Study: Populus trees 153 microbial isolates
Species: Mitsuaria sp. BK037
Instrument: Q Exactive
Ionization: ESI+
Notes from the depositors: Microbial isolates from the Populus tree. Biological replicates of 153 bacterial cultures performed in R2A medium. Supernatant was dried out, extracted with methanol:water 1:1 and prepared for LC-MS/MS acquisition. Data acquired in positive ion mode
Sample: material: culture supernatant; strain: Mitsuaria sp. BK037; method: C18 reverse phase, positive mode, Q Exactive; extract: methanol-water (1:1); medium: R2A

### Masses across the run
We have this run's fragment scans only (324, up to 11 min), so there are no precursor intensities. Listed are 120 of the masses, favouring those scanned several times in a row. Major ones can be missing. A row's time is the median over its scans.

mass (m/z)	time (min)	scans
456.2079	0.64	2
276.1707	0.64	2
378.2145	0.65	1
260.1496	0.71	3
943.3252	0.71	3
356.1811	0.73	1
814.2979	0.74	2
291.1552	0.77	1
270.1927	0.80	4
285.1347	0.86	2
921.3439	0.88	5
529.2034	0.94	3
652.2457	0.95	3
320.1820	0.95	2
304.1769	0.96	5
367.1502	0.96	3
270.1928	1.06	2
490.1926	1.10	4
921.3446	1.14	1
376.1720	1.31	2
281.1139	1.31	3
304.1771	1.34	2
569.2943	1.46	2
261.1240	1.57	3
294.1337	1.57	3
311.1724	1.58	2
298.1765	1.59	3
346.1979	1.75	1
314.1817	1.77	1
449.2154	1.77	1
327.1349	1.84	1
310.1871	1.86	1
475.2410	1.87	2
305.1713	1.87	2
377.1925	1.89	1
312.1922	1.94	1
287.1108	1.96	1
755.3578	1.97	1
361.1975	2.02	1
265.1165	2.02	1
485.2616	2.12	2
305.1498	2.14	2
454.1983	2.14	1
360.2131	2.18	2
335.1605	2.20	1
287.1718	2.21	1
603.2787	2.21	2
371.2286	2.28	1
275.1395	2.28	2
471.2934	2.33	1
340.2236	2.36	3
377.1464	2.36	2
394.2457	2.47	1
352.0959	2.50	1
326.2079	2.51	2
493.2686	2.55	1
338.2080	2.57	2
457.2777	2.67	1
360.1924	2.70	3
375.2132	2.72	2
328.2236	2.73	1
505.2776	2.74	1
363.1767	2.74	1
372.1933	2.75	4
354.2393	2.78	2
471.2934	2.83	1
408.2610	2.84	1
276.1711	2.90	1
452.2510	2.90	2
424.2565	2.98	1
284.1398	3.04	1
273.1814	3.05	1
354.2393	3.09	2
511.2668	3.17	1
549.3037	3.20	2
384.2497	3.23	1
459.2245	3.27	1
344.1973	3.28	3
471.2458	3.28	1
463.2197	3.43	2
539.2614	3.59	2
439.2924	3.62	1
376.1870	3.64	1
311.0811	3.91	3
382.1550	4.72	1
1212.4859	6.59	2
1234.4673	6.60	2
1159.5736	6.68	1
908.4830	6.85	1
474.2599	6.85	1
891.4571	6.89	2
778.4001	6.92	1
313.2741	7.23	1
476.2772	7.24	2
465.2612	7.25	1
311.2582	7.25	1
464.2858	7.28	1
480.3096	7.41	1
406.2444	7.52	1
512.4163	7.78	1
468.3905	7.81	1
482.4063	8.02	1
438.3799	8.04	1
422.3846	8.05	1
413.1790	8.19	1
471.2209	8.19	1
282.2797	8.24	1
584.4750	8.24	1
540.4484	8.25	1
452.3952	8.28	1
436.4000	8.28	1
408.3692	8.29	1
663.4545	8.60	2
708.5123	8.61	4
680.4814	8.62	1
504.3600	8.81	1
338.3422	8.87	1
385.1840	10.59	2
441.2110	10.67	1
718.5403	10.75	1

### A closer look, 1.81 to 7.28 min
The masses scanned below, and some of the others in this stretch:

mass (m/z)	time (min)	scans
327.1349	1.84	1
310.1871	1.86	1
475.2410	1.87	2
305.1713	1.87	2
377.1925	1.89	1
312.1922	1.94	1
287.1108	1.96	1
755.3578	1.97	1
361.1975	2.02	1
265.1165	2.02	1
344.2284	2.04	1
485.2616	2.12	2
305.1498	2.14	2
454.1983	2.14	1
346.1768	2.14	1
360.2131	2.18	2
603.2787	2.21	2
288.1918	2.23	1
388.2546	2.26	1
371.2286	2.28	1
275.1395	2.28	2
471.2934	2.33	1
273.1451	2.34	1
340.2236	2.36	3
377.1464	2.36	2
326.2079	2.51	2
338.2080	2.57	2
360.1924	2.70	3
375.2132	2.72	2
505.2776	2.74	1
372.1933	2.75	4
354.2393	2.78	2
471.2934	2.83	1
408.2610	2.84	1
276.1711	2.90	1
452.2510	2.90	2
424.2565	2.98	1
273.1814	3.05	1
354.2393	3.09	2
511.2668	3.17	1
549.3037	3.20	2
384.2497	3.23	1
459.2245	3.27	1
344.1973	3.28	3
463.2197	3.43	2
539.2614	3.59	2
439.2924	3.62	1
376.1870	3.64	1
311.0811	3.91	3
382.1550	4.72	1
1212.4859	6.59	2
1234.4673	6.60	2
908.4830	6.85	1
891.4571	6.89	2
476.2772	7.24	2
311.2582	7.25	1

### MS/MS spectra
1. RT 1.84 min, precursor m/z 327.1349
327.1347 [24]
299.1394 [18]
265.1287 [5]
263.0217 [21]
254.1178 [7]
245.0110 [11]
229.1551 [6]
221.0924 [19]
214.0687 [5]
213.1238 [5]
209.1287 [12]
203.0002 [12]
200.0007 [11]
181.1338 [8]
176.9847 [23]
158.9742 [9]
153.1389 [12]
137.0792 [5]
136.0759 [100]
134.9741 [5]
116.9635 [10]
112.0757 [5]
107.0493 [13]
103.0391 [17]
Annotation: C18H19N2O4+; most likely C18H18N2O4 as [M+H]+. No structure assigned. A better scan would help confirm this. Estimated probability 0.72.
Assigned peaks: m/z 103.0391 C4H7O3+ | m/z 107.0493 C7H7O+ | m/z 112.0757 C6H10NO+ | m/z 136.0759 C8H10NO+ | m/z 221.0924 C11H13N2O3+ | m/z 254.1178 C16H16NO2+ loss of C2H3NO2 | m/z 299.1394 C17H19N2O3+ loss of CO | m/z 327.1347 C18H19N2O4+ precursor
Possible structures for C18H18N2O4 [M+H]+ (probability): O=C1NC(Cc2ccc(O)cc2)C(=O)NC1Cc1ccc(O)cc1 (0.47) | something else (0.53)

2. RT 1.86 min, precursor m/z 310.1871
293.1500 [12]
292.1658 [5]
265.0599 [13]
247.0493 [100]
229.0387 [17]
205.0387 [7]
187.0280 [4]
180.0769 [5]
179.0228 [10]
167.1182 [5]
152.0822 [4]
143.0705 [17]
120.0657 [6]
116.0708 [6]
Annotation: Fragments with one fitting formula: 120.0657 C4H10NO3+, 116.0708 C5H10NO2+.

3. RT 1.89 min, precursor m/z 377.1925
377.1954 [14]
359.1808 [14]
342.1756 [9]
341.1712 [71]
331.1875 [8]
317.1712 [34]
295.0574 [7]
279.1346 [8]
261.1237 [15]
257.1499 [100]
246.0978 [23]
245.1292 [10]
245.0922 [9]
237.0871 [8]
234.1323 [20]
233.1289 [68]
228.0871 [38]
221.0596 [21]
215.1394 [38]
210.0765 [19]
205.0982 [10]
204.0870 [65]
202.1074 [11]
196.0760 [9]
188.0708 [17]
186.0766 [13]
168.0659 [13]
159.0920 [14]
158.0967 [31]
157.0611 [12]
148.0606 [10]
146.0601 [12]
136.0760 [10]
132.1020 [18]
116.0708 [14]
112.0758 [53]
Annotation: Ion formula probably C16H29N2O8+. Estimated probability 0.65.
Assigned peaks: m/z 112.0758 C6H10NO+ | m/z 116.0708 C5H10NO2+ | m/z 132.1020 C6H14NO2+ | m/z 136.0760 C8H10NO+ | m/z 146.0601 C9H8NO+ | m/z 148.0606 C5H10NO4+ | m/z 157.0611 C6H9N2O3+ | m/z 158.0967 C11H12N+ | m/z 159.0920 C10H11N2+ | m/z 168.0659 C8H10NO3+ | m/z 186.0766 C8H12NO4+ | m/z 188.0708 C11H10NO2+ | m/z 196.0760 C13H10NO+ | m/z 202.1074 C9H16NO4+ | m/z 204.0870 C8H14NO5+ | m/z 205.0982 C11H13N2O2+ | m/z 215.1394 C10H19N2O3+ | m/z 228.0871 C10H14NO5+ | m/z 233.1289 C13H17N2O2+ | m/z 245.0922 C13H13N2O3+ | m/z 245.1292 C14H17N2O2+ | m/z 246.0978 C10H16NO6+ | m/z 257.1499 C12H21N2O4+ | m/z 261.1237 C14H17N2O3+ | m/z 279.1346 C14H19N2O4+ | m/z 317.1712 C14H25N2O6+ loss of C2H4O2 | m/z 331.1875 C15H27N2O6+ loss of CH2O2 | m/z 341.1712 C16H25N2O6+ loss of 2 H2O | m/z 359.1808 C16H27N2O7+ loss of H2O | m/z 377.1954 C16H29N2O8+ precursor

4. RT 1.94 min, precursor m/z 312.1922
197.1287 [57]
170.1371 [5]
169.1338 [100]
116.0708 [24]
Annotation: Tentatively Pro-Val-Pro, CC(C)C(NC(=O)C1CCCN1)C(=O)N1CCCC1C(=O)O or a related isomer (C15H25N3O4, [M+H]+). Estimated probability 0.52.
Assigned peaks: m/z 116.0708 C5H10NO2+ | m/z 169.1338 C9H17N2O+ | m/z 197.1287 C10H17N2O2+
Possible structures for C15H25N3O4 [M+H]+ (probability): Pro-Val-Pro, CC(C)C(NC(=O)C1CCCN1)C(=O)N1CCCC1C(=O)O (0.30) | Val-pro-pro, CC(C)C(N)C(=O)N1CCCC1C(=O)N1CCCC1C(=O)O (0.11) | something else (0.59)

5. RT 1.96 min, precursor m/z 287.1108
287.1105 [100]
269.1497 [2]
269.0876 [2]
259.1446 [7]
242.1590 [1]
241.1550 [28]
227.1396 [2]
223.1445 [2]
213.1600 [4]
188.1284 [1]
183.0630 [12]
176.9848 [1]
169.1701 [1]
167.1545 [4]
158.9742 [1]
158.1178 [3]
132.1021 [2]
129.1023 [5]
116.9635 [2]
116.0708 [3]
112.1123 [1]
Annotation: Fragments with one fitting formula: 132.1021 C6H14NO2+, 129.1023 C6H13N2O+, 116.0708 C5H10NO2+.

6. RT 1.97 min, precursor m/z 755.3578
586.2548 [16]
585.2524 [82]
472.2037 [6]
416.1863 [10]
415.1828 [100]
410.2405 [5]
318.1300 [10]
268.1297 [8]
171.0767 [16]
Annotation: Ion formula probably C32H51N8O13+. Estimated probability 0.68.
Assigned peaks: m/z 171.0767 C7H11N2O3+ | m/z 268.1297 C12H18N3O4+ | m/z 410.2405 C19H32N5O5+

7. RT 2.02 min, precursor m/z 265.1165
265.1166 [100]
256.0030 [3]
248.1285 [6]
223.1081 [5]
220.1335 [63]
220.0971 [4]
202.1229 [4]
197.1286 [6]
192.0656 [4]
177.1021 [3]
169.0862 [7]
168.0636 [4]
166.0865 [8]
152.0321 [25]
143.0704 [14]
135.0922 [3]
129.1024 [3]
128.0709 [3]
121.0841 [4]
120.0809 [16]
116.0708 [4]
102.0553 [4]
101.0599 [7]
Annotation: C11H18N2NaO4+; most likely C11H18N2O4 as [M+Na]+. No structure assigned. A better scan would help confirm this. Estimated probability 0.81.
Assigned peaks: m/z 101.0599 C5H9O2+ | m/z 102.0553 C4H8NO2+ | m/z 116.0708 C5H10NO2+ | m/z 120.0809 C8H10N+ | m/z 128.0709 C6H10NO2+ | m/z 129.1024 C6H13N2O+ | m/z 135.0922 C8H11N2+ | m/z 143.0704 C7H11O3+ | m/z 152.0321 C5H7NNaO3+ | m/z 166.0865 C9H12NO2+ loss of C2H6NNaO2 | m/z 168.0636 C6H11NNaO3+ loss of C5H7NO | m/z 169.0862 C9H13O3+ loss of C2H5N2NaO | m/z 177.1021 C10H13N2O+ | m/z 192.0656 C10H10NO3+ | m/z 197.1286 C10H17N2O2+ loss of CHNaO2 | m/z 223.1081 C11H15N2O3+ | m/z 265.1166 C11H18N2NaO4+ precursor

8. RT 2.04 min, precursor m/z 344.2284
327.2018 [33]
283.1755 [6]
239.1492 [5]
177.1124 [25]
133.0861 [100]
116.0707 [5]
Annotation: [M+NH4]+ of C14H30O8, probably heptaethylene glycol, OCCOCCOCCOCCOCCOCCOCCO. Estimated probability 0.80.
Assigned peaks: m/z 133.0861 C6H13O3+ (*CCOCCOCCO) | m/z 177.1124 C8H17O4+ (*CCOCCOCCOCCO) | m/z 239.1492 C10H23O6+ (*OCCOCCOCCOCCOCCO) | m/z 283.1755 C12H27O7+ (*OCCOCCOCCOCCOCCOCCO) | m/z 327.2018 C14H31O8+ loss of NH3
Possible structures for C14H30O8 [M+NH4]+ (probability): heptaethylene glycol, OCCOCCOCCOCCOCCOCCOCCO (0.80) | something else (0.20)

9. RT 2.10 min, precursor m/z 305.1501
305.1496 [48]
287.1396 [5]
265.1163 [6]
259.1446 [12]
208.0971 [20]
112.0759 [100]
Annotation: C16H21N2O4+; most likely C16H20N2O4 as [M+H]+. No structure assigned. Estimated probability 0.97.
Assigned peaks: m/z 112.0759 C6H10NO+ | m/z 208.0971 C11H14NO3+ loss of C5H7NO | m/z 259.1446 C15H19N2O2+ loss of CH2O2 | m/z 287.1396 C16H19N2O3+ loss of H2O | m/z 305.1496 C16H21N2O4+ precursor
Possible structures for C16H20N2O4 [M+H]+ (probability): CC(=O)N1CCCC1C(=O)NC(Cc1ccccc1)C(=O)O (0.23) | CC(=O)NC(Cc1ccccc1)C(=O)N1CCCC1C(=O)O (0.04) | something else (0.73)

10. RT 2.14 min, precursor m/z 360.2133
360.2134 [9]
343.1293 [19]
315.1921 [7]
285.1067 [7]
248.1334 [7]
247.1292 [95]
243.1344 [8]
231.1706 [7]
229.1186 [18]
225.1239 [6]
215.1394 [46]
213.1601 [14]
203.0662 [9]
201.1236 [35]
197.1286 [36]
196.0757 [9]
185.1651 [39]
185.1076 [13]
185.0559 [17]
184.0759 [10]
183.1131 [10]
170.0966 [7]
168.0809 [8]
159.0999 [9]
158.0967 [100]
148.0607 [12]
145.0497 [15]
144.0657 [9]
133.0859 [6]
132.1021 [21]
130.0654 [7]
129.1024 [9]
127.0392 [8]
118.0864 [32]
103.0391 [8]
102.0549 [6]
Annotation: C16H30N3O6+; most likely C16H29N3O6 as [M+H]+. No structure assigned. Estimated probability 0.98.
Assigned peaks: m/z 102.0549 C4H8NO2+ | m/z 103.0391 C4H7O3+ | m/z 118.0864 C5H12NO2+ | m/z 127.0392 C6H7O3+ | m/z 129.1024 C6H13N2O+ | m/z 130.0654 C9H8N+ | m/z 132.1021 C6H14NO2+ | m/z 133.0859 C6H13O3+ | m/z 144.0657 C6H10NO3+ | m/z 145.0497 C6H9O4+ | m/z 148.0607 C5H10NO4+ | m/z 158.0967 C11H12N+ | m/z 168.0809 C12H10N+ | m/z 170.0966 C12H12N+ | m/z 183.1131 C9H15N2O2+ | m/z 184.0759 C12H10NO+ | m/z 185.0559 C7H9N2O4+ | m/z 185.1076 C12H13N2+ | m/z 185.1651 C10H21N2O+ | m/z 196.0757 C13H10NO+ | m/z 197.1286 C10H17N2O2+ | m/z 201.1236 C9H17N2O3+ | m/z 203.0662 C7H11N2O5+ | m/z 213.1601 C11H21N2O2+ | m/z 215.1394 C10H19N2O3+ | m/z 225.1239 C11H17N2O3+ | m/z 229.1186 C10H17N2O4+ | m/z 231.1706 C11H23N2O3+ | m/z 243.1344 C11H19N2O4+ | m/z 247.1292 C10H19N2O5+ | m/z 315.1921 C15H27N2O5+ loss of CH3NO | m/z 360.2134 C16H30N3O6+ precursor

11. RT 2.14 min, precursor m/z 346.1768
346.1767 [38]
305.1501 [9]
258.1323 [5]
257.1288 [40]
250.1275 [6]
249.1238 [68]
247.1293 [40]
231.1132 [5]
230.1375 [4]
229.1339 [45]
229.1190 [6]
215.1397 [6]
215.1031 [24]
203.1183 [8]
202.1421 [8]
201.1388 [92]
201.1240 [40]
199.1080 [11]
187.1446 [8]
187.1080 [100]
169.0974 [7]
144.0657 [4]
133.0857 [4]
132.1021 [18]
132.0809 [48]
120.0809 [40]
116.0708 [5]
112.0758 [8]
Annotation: Ranked ion formulas (unconfirmed): C18H24N3O4+ 0.87. Top candidate: [M+H]+ of C18H23N3O4. Under C18H24N3O4+: assigned ions: 305.1501 C16H21N2O4+, 257.1288 C15H17N2O2+, 249.1238 C13H17N2O3+, 231.1132 C13H15N2O2+, 229.1339 C14H17N2O+, 229.1190 C10H17N2O4+, 215.1397 C10H19N2O3+, 215.1031 C9H15N2O4+, 203.1183 C12H15N2O+, 201.1388 C13H17N2+, 201.1240 C9H17N2O3+, 199.1080 C9H15N2O3+, 187.1446 C9H19N2O2+, 187.1080 C8H15N2O3+, 169.0974 C8H13N2O2+, 144.0657 C6H10NO3+, 132.1021 C6H14NO2+, 132.0809 C9H10N+, 120.0809 C8H10N+, 116.0708 C5H10NO2+, 112.0758 C6H10NO+.

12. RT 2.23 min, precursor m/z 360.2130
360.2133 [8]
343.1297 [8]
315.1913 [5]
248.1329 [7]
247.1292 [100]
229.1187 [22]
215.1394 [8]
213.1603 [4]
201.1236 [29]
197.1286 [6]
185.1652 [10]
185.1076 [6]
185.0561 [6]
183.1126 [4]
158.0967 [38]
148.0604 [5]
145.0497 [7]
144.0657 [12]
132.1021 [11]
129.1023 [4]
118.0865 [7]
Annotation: Tentatively Ile-Glu-Val, CCC(C)C(N)C(=O)NC(CCC(=O)O)C(=O)NC(C(=O)O)C(C)C or a related isomer (C16H29N3O6, [M+H]+). Estimated probability 0.50.
Assigned peaks: m/z 118.0865 C5H12NO2+ | m/z 129.1023 C6H13N2O+ | m/z 132.1021 C6H14NO2+ | m/z 144.0657 C6H10NO3+ | m/z 145.0497 C6H9O4+ | m/z 148.0604 C5H10NO4+ | m/z 158.0967 C11H12N+ | m/z 183.1126 C9H15N2O2+ | m/z 185.0561 C7H9N2O4+ | m/z 185.1076 C12H13N2+ | m/z 185.1652 C10H21N2O+ | m/z 197.1286 C10H17N2O2+ | m/z 201.1236 C9H17N2O3+ | m/z 213.1603 C11H21N2O2+ | m/z 215.1394 C10H19N2O3+ | m/z 229.1187 C10H17N2O4+ | m/z 247.1292 C10H19N2O5+ | m/z 315.1913 C15H27N2O5+ loss of CH3NO | m/z 360.2133 C16H30N3O6+ precursor

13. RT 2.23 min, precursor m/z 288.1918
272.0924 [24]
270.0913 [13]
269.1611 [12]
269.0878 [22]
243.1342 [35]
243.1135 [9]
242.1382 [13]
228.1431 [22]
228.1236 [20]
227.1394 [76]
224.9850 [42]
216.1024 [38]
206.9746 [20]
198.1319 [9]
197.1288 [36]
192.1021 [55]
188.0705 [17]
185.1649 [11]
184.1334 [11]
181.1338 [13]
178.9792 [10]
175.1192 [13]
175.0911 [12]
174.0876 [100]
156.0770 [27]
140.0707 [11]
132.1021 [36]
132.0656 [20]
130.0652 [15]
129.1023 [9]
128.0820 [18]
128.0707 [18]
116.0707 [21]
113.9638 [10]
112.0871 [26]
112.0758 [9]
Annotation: Ranked ion formulas (unconfirmed): C13H26N3O4+ 0.15. Mass differences fit C2H7N to 243.1342, C3H9NO2 to 197.1288. Fragments with one fitting formula: 174.0876 C6H12N3O3+, 156.0770 C6H10N3O2+, 140.0707 C7H10NO2+, 132.1021 C6H14NO2+, 132.0656 C5H10NO3+, 129.1023 C6H13N2O+, 128.0820 C5H10N3O+, 128.0707 C6H10NO2+, 116.0707 C5H10NO2+, 112.0871 C5H10N3+, 112.0758 C6H10NO+.

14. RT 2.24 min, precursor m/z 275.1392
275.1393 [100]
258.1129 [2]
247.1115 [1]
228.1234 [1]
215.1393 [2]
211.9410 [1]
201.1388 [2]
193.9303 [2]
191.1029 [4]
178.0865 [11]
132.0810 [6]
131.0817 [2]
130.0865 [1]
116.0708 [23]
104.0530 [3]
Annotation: C15H19N2O3+; most likely C15H18N2O3 as [M+H]+. No structure assigned. Estimated probability 0.85. Class: Carboxylic acids and derivatives.
Assigned peaks: m/z 116.0708 C5H10NO2+ | m/z 130.0865 C6H12NO2+ | m/z 131.0817 C5H11N2O2+ | m/z 132.0810 C9H10N+ | m/z 178.0865 C10H12NO2+ loss of C5H7NO | m/z 201.1388 C13H17N2+ loss of C2H2O3 | m/z 258.1129 C15H16NO3+ loss of NH3 | m/z 275.1393 C15H19N2O3+ precursor
Possible structures for C15H18N2O3 [M+H]+ (probability): O=C(O)C1CCCN1C(=O)C1Cc2ccccc2CN1 (0.32) | O=C(O)C1Cc2ccccc2CN1C(=O)C1CCCN1 (0.07) | something else (0.61)

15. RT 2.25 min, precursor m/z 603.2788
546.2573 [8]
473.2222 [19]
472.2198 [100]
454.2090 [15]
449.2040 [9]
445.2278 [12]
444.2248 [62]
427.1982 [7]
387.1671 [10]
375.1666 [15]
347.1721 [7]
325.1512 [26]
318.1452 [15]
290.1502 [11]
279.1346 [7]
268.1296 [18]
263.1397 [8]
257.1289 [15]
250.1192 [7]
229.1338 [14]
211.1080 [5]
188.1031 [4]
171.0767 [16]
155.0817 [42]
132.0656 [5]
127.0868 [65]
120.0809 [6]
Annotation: C28H39N6O9+; most likely C28H38N6O9 as [M+H]+. No structure assigned. Estimated probability 0.99.
Assigned peaks: m/z 120.0809 C8H10N+ | m/z 127.0868 C6H11N2O+ | m/z 132.0656 C5H10NO3+ | m/z 155.0817 C7H11N2O2+ | m/z 171.0767 C7H11N2O3+ | m/z 188.1031 C7H14N3O3+ | m/z 211.1080 C10H15N2O3+ | m/z 229.1338 C14H17N2O+ | m/z 250.1192 C12H16N3O3+ | m/z 257.1289 C15H17N2O2+ | m/z 263.1397 C14H19N2O3+ | m/z 268.1296 C12H18N3O4+ | m/z 290.1502 C15H20N3O3+ | m/z 318.1452 C16H20N3O4+ | m/z 325.1512 C14H21N4O5+ | m/z 347.1721 C17H23N4O4+ | m/z 387.1671 C19H23N4O5+ | m/z 449.2040 C21H29N4O7+ | m/z 472.2198 C23H30N5O6+ | m/z 546.2573 C26H36N5O8+ loss of C2H3NO
Possible structures for C28H38N6O9 [M+H]+ (probability): NCC(=O)N1CCCC1C(=O)N1CC(O)CC1C(=O)NCC(=O)NC(Cc1ccccc1)C(=O)N1CC(O)CC1C(=O)O (in silico) (0.17) | NCC(=O)N1CCCC1C(=O)NC(Cc1ccc(O)cc1)C(=O)NCC(=O)N1CCCC1C(=O)N1CC(O)CC1C(=O)O (0.03) | something else (0.80)

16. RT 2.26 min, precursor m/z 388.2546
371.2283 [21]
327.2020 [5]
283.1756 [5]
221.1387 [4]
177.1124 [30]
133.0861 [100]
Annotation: [M+NH4]+ of C16H34O9: Octaethylene glycol, OCCOCCOCCOCCOCCOCCOCCOCCO. Estimated probability 0.92.
Assigned peaks: m/z 133.0861 C6H13O3+ (*CCOCCOCCO) | m/z 177.1124 C8H17O4+ (*CCOCCOCCOCCO) | m/z 283.1756 C12H27O7+ (*OCCOCCOCCOCCOCCOCCO) | m/z 327.2020 C14H31O8+ (*OCCOCCOCCOCCOCCOCCOCCO) | m/z 371.2283 C16H35O9+ loss of NH3
Possible structures for C16H34O9 [M+NH4]+ (probability): Octaethylene glycol, OCCOCCOCCOCCOCCOCCOCCOCCO (0.92) | something else (0.08)

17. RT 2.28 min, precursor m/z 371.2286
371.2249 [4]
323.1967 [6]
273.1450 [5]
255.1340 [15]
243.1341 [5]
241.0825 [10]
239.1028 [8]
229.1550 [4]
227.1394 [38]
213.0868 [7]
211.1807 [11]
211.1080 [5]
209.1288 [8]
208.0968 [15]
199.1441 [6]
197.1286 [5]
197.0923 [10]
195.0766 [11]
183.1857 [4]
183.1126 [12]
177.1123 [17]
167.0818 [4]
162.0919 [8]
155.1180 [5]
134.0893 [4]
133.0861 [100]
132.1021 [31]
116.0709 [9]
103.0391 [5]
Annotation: Elutes with scan 16, and the two masses fit one molecule, C16H34O9, as [M+NH4]+ there and [M+H]+ here. The ion is then C16H35O9+.

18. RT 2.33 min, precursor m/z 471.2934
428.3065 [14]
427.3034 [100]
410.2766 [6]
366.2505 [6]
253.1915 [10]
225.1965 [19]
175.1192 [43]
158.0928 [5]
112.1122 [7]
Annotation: Mass differences fit CO2 to 427.3034. Fragments with one fitting formula: 112.1122 C7H14N+.

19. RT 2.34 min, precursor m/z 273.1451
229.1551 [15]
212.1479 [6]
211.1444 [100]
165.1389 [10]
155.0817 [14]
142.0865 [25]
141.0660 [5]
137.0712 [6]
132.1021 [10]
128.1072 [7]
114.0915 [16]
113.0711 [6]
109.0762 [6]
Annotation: C12H21N2O5+; most likely C12H20N2O5 as [M+H]+. No structure assigned. Estimated probability 0.74.
Assigned peaks: m/z 109.0762 C6H9N2+ | m/z 113.0711 C5H9N2O+ | m/z 114.0915 C6H12NO+ | m/z 128.1072 C7H14NO+ | m/z 132.1021 C6H14NO2+ | m/z 137.0712 C7H9N2O+ | m/z 141.0660 C6H9N2O2+ | m/z 142.0865 C7H12NO2+ | m/z 155.0817 C7H11N2O2+ | m/z 165.1389 C10H17N2+ | m/z 211.1444 C11H19N2O2+ loss of CH2O3 | m/z 229.1551 C11H21N2O3+ loss of CO2

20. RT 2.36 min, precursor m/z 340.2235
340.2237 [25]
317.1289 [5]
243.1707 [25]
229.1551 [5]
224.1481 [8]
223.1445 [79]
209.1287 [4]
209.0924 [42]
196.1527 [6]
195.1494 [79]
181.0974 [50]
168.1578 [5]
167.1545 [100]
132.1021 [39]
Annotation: C17H30N3O4+; most likely C17H29N3O4 as [M+H]+. No structure assigned. Estimated probability 0.98.
Assigned peaks: m/z 132.1021 C6H14NO2+ | m/z 167.1545 C10H19N2+ | m/z 181.0974 C9H13N2O2+ | m/z 195.1494 C11H19N2O+ | m/z 209.0924 C10H13N2O3+ | m/z 209.1287 C11H17N2O2+ | m/z 223.1445 C12H19N2O2+ | m/z 229.1551 C11H21N2O3+ | m/z 243.1707 C12H23N2O3+ loss of C5H7NO | m/z 340.2237 C17H30N3O4+ precursor

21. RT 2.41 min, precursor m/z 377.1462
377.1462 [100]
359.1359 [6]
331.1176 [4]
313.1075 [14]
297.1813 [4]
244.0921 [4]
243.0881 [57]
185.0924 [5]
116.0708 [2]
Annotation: [M+H]+ of C17H20N4O6, probably Riboflavin, Cc1cc2nc3c(=O)[nH]c(=O)nc-3n(CC(O)C(O)C(O)CO)c2cc1C. Estimated probability 0.86.
Assigned peaks: m/z 116.0708 C5H10NO2+ | m/z 185.0924 C8H13N2O3+ | m/z 243.0881 C12H11N4O2+ (*n1c2nc(=O)[nH]c(=O)c-2nc2cc(C)c(C)cc21) | m/z 359.1359 C17H19N4O5+ loss of H2O | m/z 377.1462 C17H21N4O6+ precursor
Possible structures for C17H20N4O6 [M+H]+ (probability): Riboflavin, Cc1cc2nc3c(=O)[nH]c(=O)nc-3n(CC(O)C(O)C(O)CO)c2cc1C (0.86) | something else (0.14)

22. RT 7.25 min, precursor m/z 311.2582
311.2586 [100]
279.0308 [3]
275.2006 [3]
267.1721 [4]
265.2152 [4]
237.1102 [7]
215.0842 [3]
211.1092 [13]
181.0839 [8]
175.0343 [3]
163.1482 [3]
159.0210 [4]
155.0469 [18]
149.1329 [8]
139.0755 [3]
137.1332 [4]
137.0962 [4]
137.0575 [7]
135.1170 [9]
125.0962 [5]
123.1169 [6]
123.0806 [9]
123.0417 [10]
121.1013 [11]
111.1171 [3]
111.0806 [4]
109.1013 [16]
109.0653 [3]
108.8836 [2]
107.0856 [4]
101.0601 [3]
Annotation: Ion formula probably C19H35O3+. Estimated probability 0.79.
Assigned peaks: m/z 101.0601 C5H9O2+ | m/z 107.0856 C8H11+ | m/z 109.0653 C7H9O+ | m/z 109.1013 C8H13+ | m/z 111.0806 C7H11O+ | m/z 111.1171 C8H15+ | m/z 121.1013 C9H13+ | m/z 123.0806 C8H11O+ | m/z 123.1169 C9H15+ | m/z 125.0962 C8H13O+ | m/z 135.1170 C10H15+ | m/z 137.0962 C9H13O+ | m/z 137.1332 C10H17+ | m/z 139.0755 C8H11O2+ | m/z 149.1329 C11H17+ | m/z 163.1482 C12H19+ | m/z 311.2586 C19H35O3+ precursor

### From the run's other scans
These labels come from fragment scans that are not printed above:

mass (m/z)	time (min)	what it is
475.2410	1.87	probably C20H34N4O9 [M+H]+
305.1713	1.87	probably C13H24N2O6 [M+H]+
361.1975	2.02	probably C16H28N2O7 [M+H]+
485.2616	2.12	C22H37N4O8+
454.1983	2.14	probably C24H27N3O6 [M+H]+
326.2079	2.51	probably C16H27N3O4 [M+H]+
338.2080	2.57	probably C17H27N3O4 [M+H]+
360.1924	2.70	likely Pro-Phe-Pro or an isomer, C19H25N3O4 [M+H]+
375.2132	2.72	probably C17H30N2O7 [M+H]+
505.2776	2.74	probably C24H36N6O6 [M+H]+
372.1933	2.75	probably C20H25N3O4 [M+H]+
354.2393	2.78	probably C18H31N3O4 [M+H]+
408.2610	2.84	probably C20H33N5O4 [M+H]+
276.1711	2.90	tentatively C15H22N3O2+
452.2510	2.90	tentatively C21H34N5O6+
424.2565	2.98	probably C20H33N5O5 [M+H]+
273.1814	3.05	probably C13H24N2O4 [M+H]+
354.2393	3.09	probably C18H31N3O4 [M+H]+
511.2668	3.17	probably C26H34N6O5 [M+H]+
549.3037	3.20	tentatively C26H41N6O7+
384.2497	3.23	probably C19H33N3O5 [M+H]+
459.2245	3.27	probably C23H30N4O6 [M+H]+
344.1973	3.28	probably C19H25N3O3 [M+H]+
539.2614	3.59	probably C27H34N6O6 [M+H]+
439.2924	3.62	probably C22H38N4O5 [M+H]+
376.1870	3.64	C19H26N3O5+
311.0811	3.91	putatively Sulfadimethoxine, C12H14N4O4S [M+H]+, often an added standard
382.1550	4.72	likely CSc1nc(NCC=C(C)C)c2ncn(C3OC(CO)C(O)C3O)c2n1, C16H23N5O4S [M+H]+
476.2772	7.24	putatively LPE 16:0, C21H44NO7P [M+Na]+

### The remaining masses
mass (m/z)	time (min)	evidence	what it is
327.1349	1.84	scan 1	probably C18H18N2O4 [M+H]+
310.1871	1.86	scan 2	unknown
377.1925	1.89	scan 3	tentatively C16H29N2O8+
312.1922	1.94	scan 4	tentatively Pro-Val-Pro or an isomer, C15H25N3O4 [M+H]+
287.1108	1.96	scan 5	unknown
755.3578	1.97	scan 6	tentatively C32H51N8O13+
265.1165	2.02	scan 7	probably C11H18N2O4 [M+Na]+
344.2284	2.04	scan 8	likely heptaethylene glycol, C14H30O8 [M+NH4]+, usually a lab contaminant
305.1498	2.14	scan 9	probably C16H20N2O4 [M+H]+
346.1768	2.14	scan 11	unknown
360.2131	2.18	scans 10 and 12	tentatively Ile-Glu-Val or an isomer, C16H29N3O6 [M+H]+
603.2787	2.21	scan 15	probably C28H38N6O9 [M+H]+
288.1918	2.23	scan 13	unknown
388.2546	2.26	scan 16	Octaethylene glycol, C16H34O9 [M+NH4]+, usually a lab contaminant
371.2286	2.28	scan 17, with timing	probably [M+H]+ of the molecule that gives 388.2546 (Octaethylene glycol), usually a lab contaminant
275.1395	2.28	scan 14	probably C15H18N2O3 [M+H]+
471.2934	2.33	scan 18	unknown
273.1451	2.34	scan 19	probably C12H20N2O5 [M+H]+
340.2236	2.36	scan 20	probably C17H29N3O4 [M+H]+
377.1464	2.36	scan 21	likely Riboflavin, C17H20N4O6 [M+H]+
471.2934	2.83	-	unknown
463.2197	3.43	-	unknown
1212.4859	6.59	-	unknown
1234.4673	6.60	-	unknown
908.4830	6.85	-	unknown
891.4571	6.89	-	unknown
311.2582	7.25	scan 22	tentatively C19H35O3+

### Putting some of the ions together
- At 2.26 min, 2 masses probably come from one molecule, Octaethylene glycol (C16H34O9), usually a lab contaminant: 388.2546 [M+NH4]+ and 371.2286 [M+H]+.